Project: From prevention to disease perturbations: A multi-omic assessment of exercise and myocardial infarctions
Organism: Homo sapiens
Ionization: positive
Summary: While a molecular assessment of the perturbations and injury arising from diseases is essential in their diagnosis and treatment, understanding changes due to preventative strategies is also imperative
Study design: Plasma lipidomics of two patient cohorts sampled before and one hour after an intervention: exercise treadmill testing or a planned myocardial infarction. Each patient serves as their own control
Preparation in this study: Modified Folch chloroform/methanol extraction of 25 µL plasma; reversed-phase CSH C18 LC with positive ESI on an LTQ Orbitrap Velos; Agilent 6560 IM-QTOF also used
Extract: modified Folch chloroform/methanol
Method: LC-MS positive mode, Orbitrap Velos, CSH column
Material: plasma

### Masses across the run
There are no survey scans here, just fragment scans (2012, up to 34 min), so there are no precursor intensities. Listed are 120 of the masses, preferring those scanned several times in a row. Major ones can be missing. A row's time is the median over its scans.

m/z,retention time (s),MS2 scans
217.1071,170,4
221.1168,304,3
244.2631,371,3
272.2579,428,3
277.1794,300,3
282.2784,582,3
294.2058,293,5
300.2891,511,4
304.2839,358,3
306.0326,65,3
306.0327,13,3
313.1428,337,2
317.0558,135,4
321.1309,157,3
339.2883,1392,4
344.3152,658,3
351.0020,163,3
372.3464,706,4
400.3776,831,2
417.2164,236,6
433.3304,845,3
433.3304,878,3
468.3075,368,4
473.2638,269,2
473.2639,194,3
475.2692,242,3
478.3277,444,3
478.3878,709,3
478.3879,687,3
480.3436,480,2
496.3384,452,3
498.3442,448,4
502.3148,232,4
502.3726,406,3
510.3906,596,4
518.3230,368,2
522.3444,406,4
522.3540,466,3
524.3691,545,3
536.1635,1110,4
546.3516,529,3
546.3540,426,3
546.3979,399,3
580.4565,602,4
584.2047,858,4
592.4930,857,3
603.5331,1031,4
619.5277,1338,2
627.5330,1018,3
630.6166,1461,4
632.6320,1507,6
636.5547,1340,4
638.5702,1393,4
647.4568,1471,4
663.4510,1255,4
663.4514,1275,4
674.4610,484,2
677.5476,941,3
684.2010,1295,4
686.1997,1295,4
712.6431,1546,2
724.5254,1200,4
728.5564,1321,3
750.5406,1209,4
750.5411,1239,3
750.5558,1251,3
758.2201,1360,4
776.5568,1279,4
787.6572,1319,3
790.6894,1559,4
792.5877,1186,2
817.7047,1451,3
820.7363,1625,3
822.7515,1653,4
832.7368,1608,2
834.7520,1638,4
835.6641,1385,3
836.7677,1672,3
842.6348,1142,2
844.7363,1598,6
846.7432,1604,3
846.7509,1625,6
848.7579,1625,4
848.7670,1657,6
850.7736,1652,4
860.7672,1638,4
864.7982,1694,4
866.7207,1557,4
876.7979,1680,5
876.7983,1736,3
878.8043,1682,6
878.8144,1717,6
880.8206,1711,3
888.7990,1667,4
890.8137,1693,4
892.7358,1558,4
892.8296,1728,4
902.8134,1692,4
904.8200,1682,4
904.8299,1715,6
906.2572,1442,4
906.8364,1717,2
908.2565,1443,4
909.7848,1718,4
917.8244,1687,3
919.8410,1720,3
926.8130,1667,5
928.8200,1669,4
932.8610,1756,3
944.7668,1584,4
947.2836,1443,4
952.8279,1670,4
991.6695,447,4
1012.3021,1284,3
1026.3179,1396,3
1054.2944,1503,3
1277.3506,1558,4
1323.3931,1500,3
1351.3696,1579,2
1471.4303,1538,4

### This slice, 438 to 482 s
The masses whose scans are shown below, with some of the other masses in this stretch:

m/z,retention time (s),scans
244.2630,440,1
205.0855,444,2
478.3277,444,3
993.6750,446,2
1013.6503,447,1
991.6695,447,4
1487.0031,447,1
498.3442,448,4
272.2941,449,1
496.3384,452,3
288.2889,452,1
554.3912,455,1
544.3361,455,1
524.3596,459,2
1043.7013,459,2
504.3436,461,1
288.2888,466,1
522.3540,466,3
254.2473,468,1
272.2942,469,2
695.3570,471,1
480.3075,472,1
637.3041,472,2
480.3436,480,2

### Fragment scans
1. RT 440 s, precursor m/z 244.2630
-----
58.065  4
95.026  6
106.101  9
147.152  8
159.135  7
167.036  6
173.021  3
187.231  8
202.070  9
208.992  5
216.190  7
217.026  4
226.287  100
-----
Ion formula probably C15H34NO+. This scan alone may not settle the call. Much of the strong signal is not assigned to this ion.

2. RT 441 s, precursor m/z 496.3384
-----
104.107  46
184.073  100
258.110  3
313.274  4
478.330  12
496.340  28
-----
Level 3: LPC 16:0 | C24H50NO7P | [M+H]+.
Assigned peaks:
104.107 = C5H14NO+
184.073 = C5H15NO4P+
313.274 = C19H37O3+ (C5H14NO4P lost)
478.330 = C24H49NO6P+ (H2O lost)
496.340 = precursor

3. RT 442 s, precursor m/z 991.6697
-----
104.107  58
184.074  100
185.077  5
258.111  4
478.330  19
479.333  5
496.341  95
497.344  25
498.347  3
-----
Elutes with scan 2, and the two masses fit one molecule, C24H50NO7P, as [M+H]+ there and [2M+H]+ here. So this ion is probably C48H101N2O14P2+.
Assigned peaks:
104.107 = C5H14NO+
184.074 = C5H15NO4P+

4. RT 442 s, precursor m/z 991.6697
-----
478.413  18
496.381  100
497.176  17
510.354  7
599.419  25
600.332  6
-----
Elutes with scan 2, and together they fit one molecule, C24H50NO7P, as [M+H]+ there and [2M+H]+ here. So this ion is probably C48H101N2O14P2+.
Assigned peaks:
510.354 = C25H53NO7P+
599.419 = C30H65O7P2+

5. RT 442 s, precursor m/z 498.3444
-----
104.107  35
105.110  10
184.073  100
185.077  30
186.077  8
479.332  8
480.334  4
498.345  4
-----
Ion formula probably C24H51NO7P+. What was isolated is the M+2 isotope of that ion.

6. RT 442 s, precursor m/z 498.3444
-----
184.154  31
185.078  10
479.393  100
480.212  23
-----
Ion formula probably C24H51NO7P+. What was isolated is the M+2 isotope of that ion.

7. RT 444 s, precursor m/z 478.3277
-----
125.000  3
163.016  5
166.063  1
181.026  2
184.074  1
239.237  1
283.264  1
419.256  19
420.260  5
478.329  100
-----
Composition C24H49NO6P+; not identified further. Likely class: Glycerophospholipids.
Assigned peaks:
125.000 = C2H6O4P+
163.016 = C5H8O4P+
181.026 = C5H10O5P+
184.074 = C5H15NO4P+
419.256 = C21H40O6P+ (C3H9N lost)
478.329 = precursor

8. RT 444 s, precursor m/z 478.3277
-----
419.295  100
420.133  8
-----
Composition C24H49NO6P+; not identified further. This scan alone may not settle the call.

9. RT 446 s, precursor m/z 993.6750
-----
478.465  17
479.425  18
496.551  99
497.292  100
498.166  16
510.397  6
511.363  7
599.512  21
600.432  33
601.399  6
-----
Ion formula probably C48H101N2O14P2+. What was isolated is the M+2 isotope of that ion.

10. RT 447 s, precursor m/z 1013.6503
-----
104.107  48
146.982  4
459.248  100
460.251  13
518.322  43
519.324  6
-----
Appears at about the same time as scan 2, and the two masses fit one molecule, C24H50NO7P, as [M+H]+ there and [2M+Na]+ here. The ion is then C48H100N2NaO14P2+.
Assigned peaks:
104.107 = C5H14NO+

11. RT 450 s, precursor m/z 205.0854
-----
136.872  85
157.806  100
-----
Ion formula probably C12H13O3+. This scan alone may not settle the call.

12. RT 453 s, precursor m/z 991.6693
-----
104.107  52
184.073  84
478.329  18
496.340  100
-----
Comes out with scan 2, and the two masses fit one molecule, C24H50NO7P, as [M+H]+ there and [2M+H]+ here. The ion is then C48H101N2O14P2+.
Assigned peaks:
104.107 = C5H14NO+
184.073 = C5H15NO4P+

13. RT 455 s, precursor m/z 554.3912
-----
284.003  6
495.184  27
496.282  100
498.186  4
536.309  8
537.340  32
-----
Ion formula probably C26H57N3O7P+. This scan alone may not settle the call. Much of the strong signal is not assigned to this ion.

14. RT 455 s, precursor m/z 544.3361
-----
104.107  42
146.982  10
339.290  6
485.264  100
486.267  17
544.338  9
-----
[M+Na]+ of C26H52NO7P. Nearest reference: LPC 18:1; the fit is partial. Class: lysophosphatidylcholine.
Assigned peaks:
104.107 = C5H14NO+
146.982 = C2H5NaO4P+
339.290 = C21H39O3+
485.264 = C23H43NaO7P+ (C3H9N lost)
544.338 = precursor

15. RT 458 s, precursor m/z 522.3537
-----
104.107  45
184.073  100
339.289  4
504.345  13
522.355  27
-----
LPC 18:1, C26H52NO7P, [M+H]+; lysophosphatidylcholine by its class-specific fragments.
Assigned peaks:
104.107 = C5H14NO+
184.073 = C5H15NO4P+
504.345 = C26H51NO6P+ (H2O lost)
522.355 = precursor

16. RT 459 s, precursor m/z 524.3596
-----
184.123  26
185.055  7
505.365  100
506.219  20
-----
Ion formula probably C26H53NO7P+. What was isolated is the M+2 isotope of that ion.

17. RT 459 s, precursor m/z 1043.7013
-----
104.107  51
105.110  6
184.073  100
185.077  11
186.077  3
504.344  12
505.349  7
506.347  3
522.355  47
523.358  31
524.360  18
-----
Elutes with scan 14, and the two masses fit one molecule, C26H52NO7P, as [M+Na]+ there and [2M+H]+ here. That would make the ion C52H105N2O14P2+.
Assigned peaks:
104.107 = C5H14NO+
184.073 = C5H15NO4P+
504.344 = C26H51NO6P+
505.349 = C25H49N2O8+

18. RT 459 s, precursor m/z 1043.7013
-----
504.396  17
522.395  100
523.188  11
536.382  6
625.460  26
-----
Comes out with scan 14, and the two masses fit one molecule, C26H52NO7P, as [M+Na]+ there and [2M+H]+ here. The ion is then C52H105N2O14P2+.

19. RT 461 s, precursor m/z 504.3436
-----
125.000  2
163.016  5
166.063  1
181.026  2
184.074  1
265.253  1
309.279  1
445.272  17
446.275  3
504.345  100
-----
Composition C26H51NO6P+; not identified further. Likely class: Glycerophospholipids.
Assigned peaks:
125.000 = C2H6O4P+
163.016 = C5H8O4P+
181.026 = C5H10O5P+
184.074 = C5H15NO4P+
265.253 = C18H33O+
445.272 = C23H42O6P+ (C3H9N lost)
504.345 = precursor

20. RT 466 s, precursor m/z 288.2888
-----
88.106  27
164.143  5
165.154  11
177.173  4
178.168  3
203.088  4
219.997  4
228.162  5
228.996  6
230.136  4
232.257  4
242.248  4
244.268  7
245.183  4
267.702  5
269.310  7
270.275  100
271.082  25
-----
Ion formula probably C17H38NO2+.

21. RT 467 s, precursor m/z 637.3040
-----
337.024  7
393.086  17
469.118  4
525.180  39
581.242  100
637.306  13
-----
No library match. Candidate ion formulas, none certain: C29H49O15+, score 0.89. If C29H49O15+: assigned ions: 581.242 C25H41O15+, 525.180 C21H33O15+, 469.118 C17H25O15+, 393.086 C11H21O15+. Neutral losses: C4H8 to 581.242.

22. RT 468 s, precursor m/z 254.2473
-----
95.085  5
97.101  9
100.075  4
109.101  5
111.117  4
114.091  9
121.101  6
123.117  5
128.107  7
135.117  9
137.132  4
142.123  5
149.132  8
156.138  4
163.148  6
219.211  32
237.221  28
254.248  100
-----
Ion C16H32NO+, likely [M+H]+ of C16H31NO; structure open. Likely class: Fatty Acyls.
Assigned peaks:
95.085 = C7H11+ (C9H21NO lost)
97.101 = C7H13+ (C9H19NO lost)
100.075 = C5H10NO+ (C11H22 lost)
109.101 = C8H13+ (C8H19NO lost)
111.117 = C8H15+ (C8H17NO lost)
114.091 = C6H12NO+ (C10H20 lost)
121.101 = C9H13+
123.117 = C9H15+ (C7H17NO lost)
128.107 = C7H14NO+ (C9H18 lost)
135.117 = C10H15+
137.132 = C10H17+ (C6H15NO lost)
142.123 = C8H16NO+ (C8H16 lost)
156.138 = C9H18NO+ (C7H14 lost)
219.211 = C16H27+ (H2O + NH3 lost)
237.221 = C16H29O+ (NH3 lost)
254.248 = precursor

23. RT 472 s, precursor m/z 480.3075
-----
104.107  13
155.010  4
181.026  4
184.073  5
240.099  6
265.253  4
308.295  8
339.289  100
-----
LPE 18:1, C23H46NO7P, [M+H]+; lysophosphatidylethanolamine by its class-specific fragments.
Assigned peaks:
155.010 = C3H8O5P+
240.099 = C8H19NO5P+
308.295 = C20H38NO+ (C3H9O6P lost)
339.289 = C21H39O3+ (C2H8NO4P lost)

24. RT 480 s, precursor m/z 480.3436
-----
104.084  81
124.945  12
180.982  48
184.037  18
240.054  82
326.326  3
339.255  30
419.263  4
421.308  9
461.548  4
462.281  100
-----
Ion formula probably C24H51NO6P+.

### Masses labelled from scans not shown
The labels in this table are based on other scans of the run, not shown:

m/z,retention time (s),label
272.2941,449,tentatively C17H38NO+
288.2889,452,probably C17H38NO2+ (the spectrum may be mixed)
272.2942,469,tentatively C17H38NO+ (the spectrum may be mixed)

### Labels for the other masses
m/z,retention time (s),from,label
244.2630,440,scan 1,tentatively C15H34NO+ (the spectrum may be mixed)
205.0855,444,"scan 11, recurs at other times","tentatively C12H13O3+ (perhaps background, or a peak's tail)"
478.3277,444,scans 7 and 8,C24H49NO6P+
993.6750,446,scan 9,perhaps an isotope peak of C48H101N2O14P2+
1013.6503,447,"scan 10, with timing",probably [2M+Na]+ of the molecule that gives 496.3384 (LPC 16:0)
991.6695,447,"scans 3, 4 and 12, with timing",probably [2M+H]+ of the molecule that gives 496.3384 (LPC 16:0)
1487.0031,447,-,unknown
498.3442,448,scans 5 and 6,perhaps an isotope peak of C24H51NO7P+
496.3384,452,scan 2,"LPC 16:0, C24H50NO7P [M+H]+"
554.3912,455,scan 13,tentatively C26H57N3O7P+ (the spectrum may be mixed)
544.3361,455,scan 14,"tentatively LPC 18:1 or an isomer, C26H52NO7P [M+Na]+"
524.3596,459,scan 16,perhaps an isotope peak of C26H53NO7P+
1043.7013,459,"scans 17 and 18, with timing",probably [2M+H]+ of the molecule that gives 544.3361 (tentatively LPC 18:1 or an isomer)
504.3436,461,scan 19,C26H51NO6P+
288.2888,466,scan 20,tentatively C17H38NO2+
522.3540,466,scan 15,"LPC 18:1, C26H52NO7P [M+H]+"
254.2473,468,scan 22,probably C16H31NO [M+H]+
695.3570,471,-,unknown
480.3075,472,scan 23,"LPE 18:1, C23H46NO7P [M+H]+"
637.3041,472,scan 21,unknown
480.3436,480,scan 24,tentatively C24H51NO6P+

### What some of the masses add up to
- At 452 s, 3 masses probably come from one molecule, LPC 16:0 (C24H50NO7P): 496.3384 [M+H]+, 991.6695 [2M+H]+ and 1013.6503 [2M+Na]+.
- At 455 s, 2 masses probably come from one molecule, tentatively LPC 18:1 or an isomer (C26H52NO7P): 544.3361 [M+Na]+ and 1043.7013 [2M+H]+.